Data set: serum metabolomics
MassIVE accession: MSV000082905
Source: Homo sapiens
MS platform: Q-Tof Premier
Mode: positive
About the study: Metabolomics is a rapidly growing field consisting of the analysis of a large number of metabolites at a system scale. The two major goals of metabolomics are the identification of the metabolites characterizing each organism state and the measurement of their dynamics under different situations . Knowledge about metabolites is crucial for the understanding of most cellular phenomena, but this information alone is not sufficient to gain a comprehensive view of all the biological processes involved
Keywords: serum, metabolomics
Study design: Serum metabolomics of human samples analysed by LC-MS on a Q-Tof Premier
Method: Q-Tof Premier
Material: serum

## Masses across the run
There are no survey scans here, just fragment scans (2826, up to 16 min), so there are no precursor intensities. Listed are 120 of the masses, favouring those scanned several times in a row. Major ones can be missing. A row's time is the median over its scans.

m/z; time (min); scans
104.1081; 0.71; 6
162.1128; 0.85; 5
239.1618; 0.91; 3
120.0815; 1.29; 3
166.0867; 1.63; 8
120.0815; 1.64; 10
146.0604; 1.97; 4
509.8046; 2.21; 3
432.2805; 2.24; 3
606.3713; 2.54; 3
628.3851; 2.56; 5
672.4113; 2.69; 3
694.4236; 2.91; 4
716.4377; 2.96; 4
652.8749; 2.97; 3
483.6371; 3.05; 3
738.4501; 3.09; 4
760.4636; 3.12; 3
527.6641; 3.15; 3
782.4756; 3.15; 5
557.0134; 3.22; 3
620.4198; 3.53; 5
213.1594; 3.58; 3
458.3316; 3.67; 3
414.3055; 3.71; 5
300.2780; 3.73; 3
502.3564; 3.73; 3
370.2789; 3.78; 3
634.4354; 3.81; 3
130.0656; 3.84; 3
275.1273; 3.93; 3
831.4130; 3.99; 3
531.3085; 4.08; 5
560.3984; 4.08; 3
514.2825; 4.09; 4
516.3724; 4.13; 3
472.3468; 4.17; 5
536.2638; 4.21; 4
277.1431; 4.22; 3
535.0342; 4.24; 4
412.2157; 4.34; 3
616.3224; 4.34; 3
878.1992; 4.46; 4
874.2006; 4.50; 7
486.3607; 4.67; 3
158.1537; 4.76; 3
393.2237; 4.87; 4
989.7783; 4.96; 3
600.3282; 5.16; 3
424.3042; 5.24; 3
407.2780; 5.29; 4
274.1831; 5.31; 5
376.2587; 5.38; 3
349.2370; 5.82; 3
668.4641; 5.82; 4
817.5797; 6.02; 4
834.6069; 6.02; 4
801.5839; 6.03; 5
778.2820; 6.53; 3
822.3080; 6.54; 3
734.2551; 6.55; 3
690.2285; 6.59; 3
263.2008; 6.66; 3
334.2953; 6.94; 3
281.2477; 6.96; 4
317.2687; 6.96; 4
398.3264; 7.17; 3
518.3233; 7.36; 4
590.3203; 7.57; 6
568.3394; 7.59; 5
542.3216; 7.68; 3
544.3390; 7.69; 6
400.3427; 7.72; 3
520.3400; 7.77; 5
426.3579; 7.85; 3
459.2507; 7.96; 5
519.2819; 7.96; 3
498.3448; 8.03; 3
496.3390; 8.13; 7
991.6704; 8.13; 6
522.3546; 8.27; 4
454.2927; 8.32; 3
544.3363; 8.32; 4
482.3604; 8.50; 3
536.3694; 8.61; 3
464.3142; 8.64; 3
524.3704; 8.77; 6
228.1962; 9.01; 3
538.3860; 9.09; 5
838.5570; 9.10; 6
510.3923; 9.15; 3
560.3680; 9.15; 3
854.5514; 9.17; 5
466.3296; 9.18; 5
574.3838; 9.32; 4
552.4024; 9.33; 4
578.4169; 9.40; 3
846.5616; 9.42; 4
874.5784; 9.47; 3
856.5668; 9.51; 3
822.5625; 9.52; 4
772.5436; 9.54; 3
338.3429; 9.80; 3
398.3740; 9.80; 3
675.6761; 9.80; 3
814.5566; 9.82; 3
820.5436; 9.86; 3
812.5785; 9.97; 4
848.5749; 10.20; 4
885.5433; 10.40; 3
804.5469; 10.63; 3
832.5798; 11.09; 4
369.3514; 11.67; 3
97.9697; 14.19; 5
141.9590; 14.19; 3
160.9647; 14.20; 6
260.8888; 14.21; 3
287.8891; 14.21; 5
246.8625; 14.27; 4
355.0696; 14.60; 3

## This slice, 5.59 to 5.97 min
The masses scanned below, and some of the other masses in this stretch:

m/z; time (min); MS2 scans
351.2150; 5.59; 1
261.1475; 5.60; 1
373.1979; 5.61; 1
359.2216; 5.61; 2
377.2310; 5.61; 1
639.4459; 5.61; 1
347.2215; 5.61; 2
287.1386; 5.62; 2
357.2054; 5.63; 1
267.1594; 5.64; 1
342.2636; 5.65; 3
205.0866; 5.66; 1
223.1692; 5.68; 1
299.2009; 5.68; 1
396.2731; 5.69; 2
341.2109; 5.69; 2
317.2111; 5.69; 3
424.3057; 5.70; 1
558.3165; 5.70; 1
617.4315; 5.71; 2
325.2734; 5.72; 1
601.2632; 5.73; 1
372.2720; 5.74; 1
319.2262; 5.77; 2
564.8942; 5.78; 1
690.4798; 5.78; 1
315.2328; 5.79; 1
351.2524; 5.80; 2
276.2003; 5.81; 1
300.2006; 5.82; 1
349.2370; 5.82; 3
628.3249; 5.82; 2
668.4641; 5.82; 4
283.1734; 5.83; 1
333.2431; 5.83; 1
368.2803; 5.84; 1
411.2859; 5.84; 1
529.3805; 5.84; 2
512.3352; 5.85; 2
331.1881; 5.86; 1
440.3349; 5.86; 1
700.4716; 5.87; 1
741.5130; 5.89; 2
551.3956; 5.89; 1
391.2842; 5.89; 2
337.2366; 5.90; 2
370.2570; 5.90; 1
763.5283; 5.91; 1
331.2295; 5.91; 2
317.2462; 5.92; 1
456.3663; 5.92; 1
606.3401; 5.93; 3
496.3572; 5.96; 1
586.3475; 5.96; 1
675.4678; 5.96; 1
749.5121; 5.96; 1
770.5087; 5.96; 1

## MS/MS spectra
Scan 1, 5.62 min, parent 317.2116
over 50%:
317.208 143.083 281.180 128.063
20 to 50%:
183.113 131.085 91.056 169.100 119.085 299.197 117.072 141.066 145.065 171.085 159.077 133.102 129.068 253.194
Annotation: Low-mass fragments fit 133.102 C10H13+.

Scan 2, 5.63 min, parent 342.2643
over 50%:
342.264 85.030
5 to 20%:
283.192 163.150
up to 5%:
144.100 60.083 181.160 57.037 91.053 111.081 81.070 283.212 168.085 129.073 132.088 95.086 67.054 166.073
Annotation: The ion is C19H36NO4+. Likely class: Fatty Acyls.
Fragment ions:
- m/z 342.264 C19H36NO4+ (precursor)
- m/z 283.192 C16H27O4+
- m/z 181.160 C12H21O+
- m/z 163.150 C12H19+
- m/z 91.053 C7H7+
- m/z 85.030 C4H5O2+

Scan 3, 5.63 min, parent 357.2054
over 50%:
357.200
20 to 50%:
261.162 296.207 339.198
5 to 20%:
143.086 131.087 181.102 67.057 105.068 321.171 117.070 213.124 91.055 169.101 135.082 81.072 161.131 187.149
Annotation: Mass differences fit H2O to 339.198. Low-mass fragments fit 143.086 C11H11+, 135.082 C9H11O+, 131.087 C10H11+, 91.055 C7H7+. Possible markers: 91.055 (benzyl or tropylium).

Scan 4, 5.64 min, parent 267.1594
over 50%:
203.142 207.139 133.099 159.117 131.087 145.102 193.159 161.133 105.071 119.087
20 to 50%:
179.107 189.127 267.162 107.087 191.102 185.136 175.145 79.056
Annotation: Tentatively Deoxyartemisinin, CC1CCC2C(C)C(=O)OC3OC4(C)CCC1C32O4 (C15H22O4, [M+H]+).
Candidates, with the chance of each:
- 0.55 Deoxyartemisinin, CC1CCC2C(C)C(=O)OC3OC4(C)CCC1C32O4 as [M+H]+
- 0.09 CC1=COC2OC3(C)CCC4C(C)CCC1C24OO3 as [M+H]+
- 0.05 CCC12CCC3C(C)CCC4CC(=O)OC(O1)C43O2 as [M+H]+
- 0.04 Dihydroartemisinin, CC1CCC2C(C)C(O)OC3OC4(C)CCC1C32OO4 as [M+H-H2O]+
- 0.27 none of these
Fragment ions:
- m/z 267.162 C15H23O4+ (precursor)
- m/z 207.139 C13H19O2+
- m/z 193.159 C13H21O+
- m/z 189.127 C13H17O+
- m/z 179.107 C11H15O2+
- m/z 161.133 C12H17+
- m/z 159.117 C12H15+
- m/z 145.102 C11H13+
- m/z 131.087 C10H11+
- m/z 119.087 C9H11+
- m/z 107.087 C8H11+
- m/z 105.071 C8H9+
- m/z 79.056 C6H7+

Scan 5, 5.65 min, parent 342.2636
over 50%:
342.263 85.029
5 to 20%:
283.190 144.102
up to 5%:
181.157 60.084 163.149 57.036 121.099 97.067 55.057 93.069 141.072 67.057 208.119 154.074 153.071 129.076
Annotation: [M+H]+ of CAR 12:1, C19H35NO4 (rule-based lipid annotation).
Fragment ions:
- m/z 342.263 C19H36NO4+ (precursor)
- m/z 283.190 C16H27O4+
- m/z 163.149 C12H19+
- m/z 144.102 C7H14NO2+
- m/z 85.029 C4H5O2+

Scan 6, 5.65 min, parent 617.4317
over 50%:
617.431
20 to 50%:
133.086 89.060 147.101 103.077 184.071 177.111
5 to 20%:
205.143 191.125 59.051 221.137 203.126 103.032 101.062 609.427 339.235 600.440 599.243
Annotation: Low-mass fragments fit 103.077 C5H11O2+, 89.060 C4H9O2+, 59.051 C3H7O+. Possible markers: 89.060 (polyethylene glycol unit).

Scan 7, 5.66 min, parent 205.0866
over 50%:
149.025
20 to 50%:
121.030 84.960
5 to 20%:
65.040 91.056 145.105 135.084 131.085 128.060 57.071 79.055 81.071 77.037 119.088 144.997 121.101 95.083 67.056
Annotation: Tentative composition C12H13O3+. Likely class: Benzene and substituted derivatives.
Candidates for C12H14O4 [M+H-H2O]+, with the chance of each:
- 0.19 Monobutyl phthalate, CCCCOC(=O)c1ccccc1C(=O)O
- 0.81 none of these
Fragment ions:
- m/z 149.025 C8H5O3+
- m/z 121.101 C9H13+
- m/z 121.030 C7H5O2+
- m/z 91.056 C7H7+
- m/z 81.071 C6H9+
- m/z 79.055 C6H7+
- m/z 67.056 C5H7+
- m/z 65.040 C5H5+
- m/z 57.071 C4H9+

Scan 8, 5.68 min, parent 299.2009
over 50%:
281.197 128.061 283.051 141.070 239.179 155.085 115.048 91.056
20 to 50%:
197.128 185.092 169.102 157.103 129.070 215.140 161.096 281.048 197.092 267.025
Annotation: Mass differences fit C2H4O2 to 239.179. Low-mass fragments fit 169.102 C13H13+, 141.070 C11H9+, 91.056 C7H7+. Possible markers: 91.056 (benzyl or tropylium).

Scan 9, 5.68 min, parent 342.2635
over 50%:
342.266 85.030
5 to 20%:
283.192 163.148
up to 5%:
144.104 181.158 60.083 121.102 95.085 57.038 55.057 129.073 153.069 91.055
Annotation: [M+H]+ of CAR 12:1, C19H35NO4 (rule-based lipid annotation).
Fragment ions:
- m/z 342.266 C19H36NO4+ (precursor)
- m/z 283.192 C16H27O4+
- m/z 181.158 C12H21O+
- m/z 163.148 C12H19+
- m/z 144.104 C7H14NO2+
- m/z 121.102 C9H13+
- m/z 85.030 C4H5O2+

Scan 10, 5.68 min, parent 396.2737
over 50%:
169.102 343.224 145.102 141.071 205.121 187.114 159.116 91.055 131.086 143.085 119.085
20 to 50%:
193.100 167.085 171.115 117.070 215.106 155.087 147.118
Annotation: Tentative composition C22H38NO5+.
Fragment ions:
- m/z 215.106 C14H15O2+
- m/z 187.114 C13H15O+
- m/z 169.102 C13H13+
- m/z 167.085 C13H11+
- m/z 155.087 C12H11+
- m/z 147.118 C11H15+
- m/z 145.102 C11H13+
- m/z 141.071 C11H9+
- m/z 131.086 C10H11+
- m/z 119.085 C9H11+
- m/z 117.070 C9H9+
- m/z 91.055 C7H7+

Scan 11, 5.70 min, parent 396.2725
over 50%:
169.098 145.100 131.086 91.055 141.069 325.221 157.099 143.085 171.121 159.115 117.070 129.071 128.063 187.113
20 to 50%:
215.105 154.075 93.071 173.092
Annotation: Tentative composition C22H38NO5+. This scan alone may not settle the call.

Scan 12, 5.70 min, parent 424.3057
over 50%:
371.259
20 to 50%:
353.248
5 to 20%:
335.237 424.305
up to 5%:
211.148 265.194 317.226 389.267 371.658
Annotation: Tentatively 3-Dehydrocholic acid, CC(CCC(=O)O)C1CCC2C3C(O)CC4CC(=O)CCC4(C)C3CC(O)C12C (C24H38O5, [M+NH4]+). Likely class: Steroids and steroid derivatives.
Candidates for C24H38O5 [M+NH4]+, with the chance of each:
- 0.67 3-Dehydrocholic acid, CC(CCC(=O)O)C1CCC2C3C(O)CC4CC(=O)CCC4(C)C3CC(O)C12C
- 0.33 none of these
Fragment ions:
- m/z 424.305 C24H42NO5+ (precursor)
- m/z 371.259 C24H35O3+
- m/z 353.248 C24H33O2+
- m/z 335.237 C24H31O+

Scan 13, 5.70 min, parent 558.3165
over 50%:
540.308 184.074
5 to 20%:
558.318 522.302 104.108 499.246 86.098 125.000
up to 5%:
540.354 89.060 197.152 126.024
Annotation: Ion C28H49NO8P+, likely [M+H]+ of C28H48NO8P; structure open. Likely class: Glycerophospholipids.
Fragment ions:
- m/z 558.318 C28H49NO8P+ (precursor)
- m/z 540.308 C28H47NO7P+
- m/z 522.302 C28H45NO6P+
- m/z 499.246 C25H40O8P+
- m/z 184.074 C5H15NO4P+
- m/z 125.000 C2H6O4P+
- m/z 104.108 C5H14NO+
- m/z 86.098 C5H12N+

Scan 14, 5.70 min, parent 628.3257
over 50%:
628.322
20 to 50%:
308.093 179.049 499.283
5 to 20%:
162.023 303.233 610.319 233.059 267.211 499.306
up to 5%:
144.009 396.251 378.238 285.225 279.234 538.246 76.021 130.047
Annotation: Ranked ion formulas (unconfirmed): C31H51NO10P+, score 0.69; C30H50N3O9S+, score 0.24. Under C31H51NO10P+: fragment formulas: 610.319 C31H49NO9P+, 499.283 C26H44O7P+, 396.251 C18H39NO6P+, 303.233 C20H31O2+, 285.225 C20H29O+, 279.234 C18H31O2+. Mass differences fit H2O to 610.319, C5H7NO3 to 499.283.

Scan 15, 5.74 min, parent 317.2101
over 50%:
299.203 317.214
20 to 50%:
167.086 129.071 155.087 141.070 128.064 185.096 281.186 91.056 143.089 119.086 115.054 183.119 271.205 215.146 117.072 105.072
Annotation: The ion is C20H29O3+.
Fragment ions:
- m/z 317.214 C20H29O3+ (precursor)
- m/z 299.203 C20H27O2+
- m/z 271.205 C19H27O+
- m/z 185.096 C13H13O+
- m/z 183.119 C14H15+
- m/z 167.086 C13H11+
- m/z 155.087 C12H11+
- m/z 141.070 C11H9+
- m/z 129.071 C10H9+
- m/z 119.086 C9H11+
- m/z 115.054 C9H7+
- m/z 105.072 C8H9+
- m/z 91.056 C7H7+

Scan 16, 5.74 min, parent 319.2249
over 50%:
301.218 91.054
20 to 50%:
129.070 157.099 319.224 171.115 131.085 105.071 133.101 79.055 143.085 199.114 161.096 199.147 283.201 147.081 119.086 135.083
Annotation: The ion is C20H31O3+.
Fragment ions:
- m/z 319.224 C20H31O3+ (precursor)
- m/z 301.218 C20H29O2+
- m/z 161.096 C11H13O+
- m/z 147.081 C10H11O+
- m/z 143.085 C11H11+
- m/z 133.101 C10H13+
- m/z 131.085 C10H11+
- m/z 129.070 C10H9+
- m/z 119.086 C9H11+
- m/z 105.071 C8H9+
- m/z 91.054 C7H7+
- m/z 79.055 C6H7+

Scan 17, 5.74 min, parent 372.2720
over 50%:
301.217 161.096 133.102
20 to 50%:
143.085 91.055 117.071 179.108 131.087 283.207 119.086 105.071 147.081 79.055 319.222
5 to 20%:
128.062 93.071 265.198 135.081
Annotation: Ion C20H38NO5+, likely [M+NH4]+ of C20H34O5; structure open. Likely class: Fatty Acyls.
Candidates for C20H34O5 [M+NH4]+, with the chance of each:
- 0.34 13,14-dihydro-15-keto-PGF2alpha (LMFA03010027), CCCCCC(=O)CCC1C(O)CC(O)C1CC=CCCCC(=O)O
- 0.66 none of these
Fragment ions:
- m/z 301.217 C20H29O2+
- m/z 283.207 C20H27O+
- m/z 179.108 C11H15O2+
- m/z 161.096 C11H13O+
- m/z 147.081 C10H11O+
- m/z 143.085 C11H11+
- m/z 135.081 C9H11O+
- m/z 133.102 C10H13+
- m/z 131.087 C10H11+
- m/z 119.086 C9H11+
- m/z 117.071 C9H9+
- m/z 105.071 C8H9+
- m/z 93.071 C7H9+
- m/z 91.055 C7H7+
- m/z 79.055 C6H7+

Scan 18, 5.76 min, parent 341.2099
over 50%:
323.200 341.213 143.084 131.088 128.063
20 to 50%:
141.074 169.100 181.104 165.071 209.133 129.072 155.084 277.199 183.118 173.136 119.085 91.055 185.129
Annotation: The ion is C22H29O3+.

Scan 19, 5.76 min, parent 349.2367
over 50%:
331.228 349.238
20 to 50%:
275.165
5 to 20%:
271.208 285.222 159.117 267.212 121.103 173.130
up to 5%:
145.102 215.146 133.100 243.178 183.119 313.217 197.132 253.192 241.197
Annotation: Ion C21H33O4+, likely [M+H]+ of C21H32O4; structure open.
Candidates for C21H32O4 [M+H]+, with the chance of each:
- 0.20 CC(=O)C1(O)CCC2C3CCC4CC(O)CCC4(C)C3C(=O)CC21C
- 0.04 Alfadolone, CC12CC(=O)C3C(CCC4CC(O)CCC43C)C1CCC2C(=O)CO
- 0.76 none of these
Fragment ions:
- m/z 349.238 C21H33O4+ (precursor)
- m/z 331.228 C21H31O3+
- m/z 285.222 C20H29O+
- m/z 275.165 C17H23O3+
- m/z 271.208 C19H27O+
- m/z 267.212 C20H27+
- m/z 159.117 C12H15+
- m/z 145.102 C11H13+

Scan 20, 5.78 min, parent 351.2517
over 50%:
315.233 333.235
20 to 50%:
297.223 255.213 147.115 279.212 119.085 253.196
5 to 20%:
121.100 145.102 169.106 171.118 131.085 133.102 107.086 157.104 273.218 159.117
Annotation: Ion C21H35O4+, likely [M+H]+ of C21H34O4; structure open.
Fragment ions:
- m/z 315.233 C21H31O2+
- m/z 297.223 C21H29O+
- m/z 279.212 C21H27+
- m/z 255.213 C19H27+
- m/z 253.196 C19H25+
- m/z 171.118 C13H15+
- m/z 159.117 C12H15+
- m/z 145.102 C11H13+
- m/z 133.102 C10H13+
- m/z 131.085 C10H11+
- m/z 119.085 C9H11+
- m/z 107.086 C8H11+

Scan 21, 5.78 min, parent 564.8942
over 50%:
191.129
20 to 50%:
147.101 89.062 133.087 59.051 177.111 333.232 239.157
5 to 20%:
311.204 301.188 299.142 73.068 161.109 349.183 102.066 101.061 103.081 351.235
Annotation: Low-mass fragments fit 102.066 C3H8N3O+, 101.061 C5H9O2+.

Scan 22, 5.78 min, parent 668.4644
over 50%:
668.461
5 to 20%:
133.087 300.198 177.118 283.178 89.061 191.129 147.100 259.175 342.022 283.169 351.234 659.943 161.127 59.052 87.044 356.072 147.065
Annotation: Low-mass fragments fit 89.061 C4H9O2+, 87.044 C4H7O2+. Possible markers: 89.061 (polyethylene glycol unit).

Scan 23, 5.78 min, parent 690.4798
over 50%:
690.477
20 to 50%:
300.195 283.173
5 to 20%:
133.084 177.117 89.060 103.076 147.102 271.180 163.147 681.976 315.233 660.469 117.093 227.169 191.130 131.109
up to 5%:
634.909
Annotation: Mass differences fit CH2O to 660.469. Low-mass fragments fit 89.060 C4H9O2+. Possible markers: 89.060 (polyethylene glycol unit).

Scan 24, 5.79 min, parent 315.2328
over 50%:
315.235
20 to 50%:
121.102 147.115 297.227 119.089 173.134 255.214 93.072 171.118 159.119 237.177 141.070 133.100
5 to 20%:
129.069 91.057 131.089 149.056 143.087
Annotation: Appears at about the same time as scan 20, and the two masses fit one molecule, C21H34O4, as [M+H]+ there and [M+H-2H2O]+ here. The ion is then C21H31O2+.

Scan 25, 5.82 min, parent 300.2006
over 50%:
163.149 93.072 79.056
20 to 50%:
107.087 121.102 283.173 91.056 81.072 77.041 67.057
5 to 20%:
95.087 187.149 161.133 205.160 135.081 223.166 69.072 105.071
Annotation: The ion is C16H30NO2S+.
Fragment ions:
- m/z 283.173 C16H27O2S+
- m/z 205.160 C14H21O+
- m/z 187.149 C14H19+
- m/z 163.149 C12H19+
- m/z 161.133 C12H17+
- m/z 135.081 C9H11O+
- m/z 121.102 C9H13+
- m/z 107.087 C8H11+
- m/z 105.071 C8H9+
- m/z 95.087 C7H11+
- m/z 91.056 C7H7+
- m/z 77.041 C3H9S+

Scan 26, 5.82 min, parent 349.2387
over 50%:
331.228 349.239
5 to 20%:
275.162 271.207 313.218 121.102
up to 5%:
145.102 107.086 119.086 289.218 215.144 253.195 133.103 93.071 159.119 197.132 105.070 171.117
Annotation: The ion is C21H33O4+. Likely class: Prenol lipids.
Fragment ions:
- m/z 349.239 C21H33O4+ (precursor)
- m/z 331.228 C21H31O3+
- m/z 313.218 C21H29O2+
- m/z 271.207 C19H27O+
- m/z 145.102 C11H13+
- m/z 121.102 C9H13+

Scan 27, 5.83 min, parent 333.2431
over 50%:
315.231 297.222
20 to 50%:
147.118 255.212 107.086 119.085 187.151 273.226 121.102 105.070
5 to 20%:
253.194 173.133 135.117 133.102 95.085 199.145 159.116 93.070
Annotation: Comes out with scan 20, and the two masses fit one molecule, C21H34O4, as [M+H]+ there and [M+H-H2O]+ here. Going by this scan only: Level 3: C21H32O3 | [M+H]+ | Alfaxalone or isomer | CC(=O)C1CCC2C3CCC4CC(O)CCC4(C)C3C(=O)CC12C. Belongs to Steroids and steroid derivatives.
Fragment ions:
- m/z 315.231 C21H31O2+
- m/z 297.222 C21H29O+
- m/z 255.212 C19H27+
- m/z 173.133 C13H17+
- m/z 159.116 C12H15+
- m/z 147.118 C11H15+
- m/z 135.117 C10H15+
- m/z 133.102 C10H13+
- m/z 121.102 C9H13+
- m/z 119.085 C9H11+
- m/z 107.086 C8H11+
- m/z 105.070 C8H9+
- m/z 95.085 C7H11+
- m/z 93.070 C7H9+

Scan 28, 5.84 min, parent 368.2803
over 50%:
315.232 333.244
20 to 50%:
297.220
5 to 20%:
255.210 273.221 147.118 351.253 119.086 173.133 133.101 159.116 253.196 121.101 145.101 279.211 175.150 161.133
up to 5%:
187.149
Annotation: Elutes with scan 20, and the two masses fit one molecule, C21H34O4, as [M+H]+ there and [M+NH4]+ here. That would make the ion C21H38NO4+.
Candidates for C21H34O4 [M+NH4]+, with the chance of each:
- 0.12 CC(=O)C1CCC2(O)C3CCC4CC(O)CCC4(C)C3(O)CCC12C
- 0.11 3alpha,20alpha,21-Trihydroxy-5beta-pregnane-11-one, CC12CC(=O)C3C(CCC4CC(O)CCC43C)C1CCC2C(O)CO
- 0.07 Pregnanetriolone, CC(O)C1(O)CCC2C3CCC4CC(O)CCC4(C)C3C(=O)CC21C
- 0.03 CC(=O)C1CCC2C3CCC4CC(O)CCC4(C)C3C(O)C(O)C12C
- 0.67 none of these
Fragment ions:
- m/z 351.253 C21H35O4+
- m/z 333.244 C21H33O3+
- m/z 315.232 C21H31O2+
- m/z 297.220 C21H29O+
- m/z 279.211 C21H27+
- m/z 273.221 C19H29O+
- m/z 255.210 C19H27+
- m/z 253.196 C19H25+
- m/z 187.149 C14H19+
- m/z 175.150 C13H19+
- m/z 173.133 C13H17+
- m/z 161.133 C12H17+
- m/z 147.118 C11H15+
- m/z 145.101 C11H13+
- m/z 133.101 C10H13+
- m/z 121.101 C9H13+
- m/z 119.086 C9H11+

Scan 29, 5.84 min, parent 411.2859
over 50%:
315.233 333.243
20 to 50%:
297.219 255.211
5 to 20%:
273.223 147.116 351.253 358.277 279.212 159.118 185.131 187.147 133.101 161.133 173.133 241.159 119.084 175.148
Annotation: The ion is C22H39N2O5+. This ion alone may not settle the call.
Fragment ions:
- m/z 351.253 C21H35O4+
- m/z 315.233 C21H31O2+
- m/z 297.219 C16H29N2O3+
- m/z 279.212 C21H27+
- m/z 273.223 C19H29O+
- m/z 255.211 C19H27+
- m/z 175.148 C13H19+
- m/z 173.133 C13H17+
- m/z 161.133 C12H17+
- m/z 159.118 C12H15+
- m/z 133.101 C10H13+

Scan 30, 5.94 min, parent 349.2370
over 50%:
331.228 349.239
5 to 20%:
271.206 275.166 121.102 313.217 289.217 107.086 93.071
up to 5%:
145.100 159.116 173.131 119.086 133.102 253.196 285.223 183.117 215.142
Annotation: The ion is C21H33O4+. Likely class: Prenol lipids.
Fragment ions:
- m/z 349.239 C21H33O4+ (precursor)
- m/z 331.228 C21H31O3+
- m/z 313.217 C21H29O2+
- m/z 289.217 C19H29O2+
- m/z 275.166 C17H23O3+
- m/z 271.206 C19H27O+
- m/z 159.116 C12H15+
- m/z 145.100 C11H13+
- m/z 133.102 C10H13+
- m/z 121.102 C9H13+
- m/z 119.086 C9H11+
- m/z 107.086 C8H11+
- m/z 93.071 C7H9+

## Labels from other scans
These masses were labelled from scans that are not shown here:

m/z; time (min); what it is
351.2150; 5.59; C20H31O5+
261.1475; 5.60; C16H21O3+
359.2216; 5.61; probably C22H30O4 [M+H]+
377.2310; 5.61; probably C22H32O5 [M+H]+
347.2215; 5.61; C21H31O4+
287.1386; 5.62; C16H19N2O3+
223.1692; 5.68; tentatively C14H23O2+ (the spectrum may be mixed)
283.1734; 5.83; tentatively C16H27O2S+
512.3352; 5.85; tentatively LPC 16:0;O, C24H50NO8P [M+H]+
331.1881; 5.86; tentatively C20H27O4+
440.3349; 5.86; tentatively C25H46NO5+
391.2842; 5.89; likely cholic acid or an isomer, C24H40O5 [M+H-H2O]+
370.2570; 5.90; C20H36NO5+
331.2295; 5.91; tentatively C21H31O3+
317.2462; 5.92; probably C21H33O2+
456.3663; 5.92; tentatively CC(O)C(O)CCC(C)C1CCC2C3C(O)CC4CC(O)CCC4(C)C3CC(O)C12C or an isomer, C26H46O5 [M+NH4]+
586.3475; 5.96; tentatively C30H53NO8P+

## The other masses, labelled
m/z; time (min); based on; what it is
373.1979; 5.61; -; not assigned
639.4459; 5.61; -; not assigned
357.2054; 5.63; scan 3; not assigned
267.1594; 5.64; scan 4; tentatively Deoxyartemisinin, C15H22O4 [M+H]+
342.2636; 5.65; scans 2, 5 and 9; CAR 12:1, C19H35NO4 [M+H]+
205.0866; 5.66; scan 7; tentatively C12H13O3+
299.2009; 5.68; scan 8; not assigned
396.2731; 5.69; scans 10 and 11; tentatively C22H38NO5+
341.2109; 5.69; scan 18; probably C22H29O3+
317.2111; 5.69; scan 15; C20H29O3+
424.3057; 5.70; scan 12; tentatively 3-Dehydrocholic acid, C24H38O5 [M+NH4]+
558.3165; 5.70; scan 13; probably C28H48NO8P [M+H]+
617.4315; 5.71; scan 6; not assigned
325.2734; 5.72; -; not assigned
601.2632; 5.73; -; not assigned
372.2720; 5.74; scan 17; probably C20H34O5 [M+NH4]+
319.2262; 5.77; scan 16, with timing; probably [M+H-2H2O]+ of the molecule that gives 372.2720 (C20H34O5)
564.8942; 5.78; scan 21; not assigned
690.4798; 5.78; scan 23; not assigned
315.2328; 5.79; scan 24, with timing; probably [M+H-H2O]+ of the molecule that gives 333.2431 (tentatively Alfaxalone or an isomer)
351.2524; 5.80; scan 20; probably C21H34O4 [M+H]+
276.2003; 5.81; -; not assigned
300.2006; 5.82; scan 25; C16H30NO2S+
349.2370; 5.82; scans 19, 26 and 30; probably C21H32O4 [M+H]+
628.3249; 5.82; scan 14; not assigned
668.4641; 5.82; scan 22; not assigned
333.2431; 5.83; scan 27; tentatively Alfaxalone or an isomer, C21H32O3 [M+H]+
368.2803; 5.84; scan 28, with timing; probably [M+NH4]+ of the molecule that gives 351.2524 (C21H34O4)
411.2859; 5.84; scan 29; probably C22H39N2O5+
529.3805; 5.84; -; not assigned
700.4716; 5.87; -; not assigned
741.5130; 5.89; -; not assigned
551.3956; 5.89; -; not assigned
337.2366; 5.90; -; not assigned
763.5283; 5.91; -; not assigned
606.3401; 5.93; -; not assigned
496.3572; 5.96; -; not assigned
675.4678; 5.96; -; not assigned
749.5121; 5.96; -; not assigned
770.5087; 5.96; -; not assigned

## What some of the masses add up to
- At 5.74 min, 2 masses probably come from one molecule, C20H34O5: 372.2720 [M+NH4]+ and 319.2262 [M+H-2H2O]+.
- At 5.80 min, 2 masses probably come from one molecule, C21H34O4: 351.2524 [M+H]+ and 368.2803 [M+NH4]+.
- At 5.83 min, 2 masses probably come from one molecule, tentatively Alfaxalone or an isomer (C21H32O3): 333.2431 [M+H]+ and 315.2328 [M+H-H2O]+.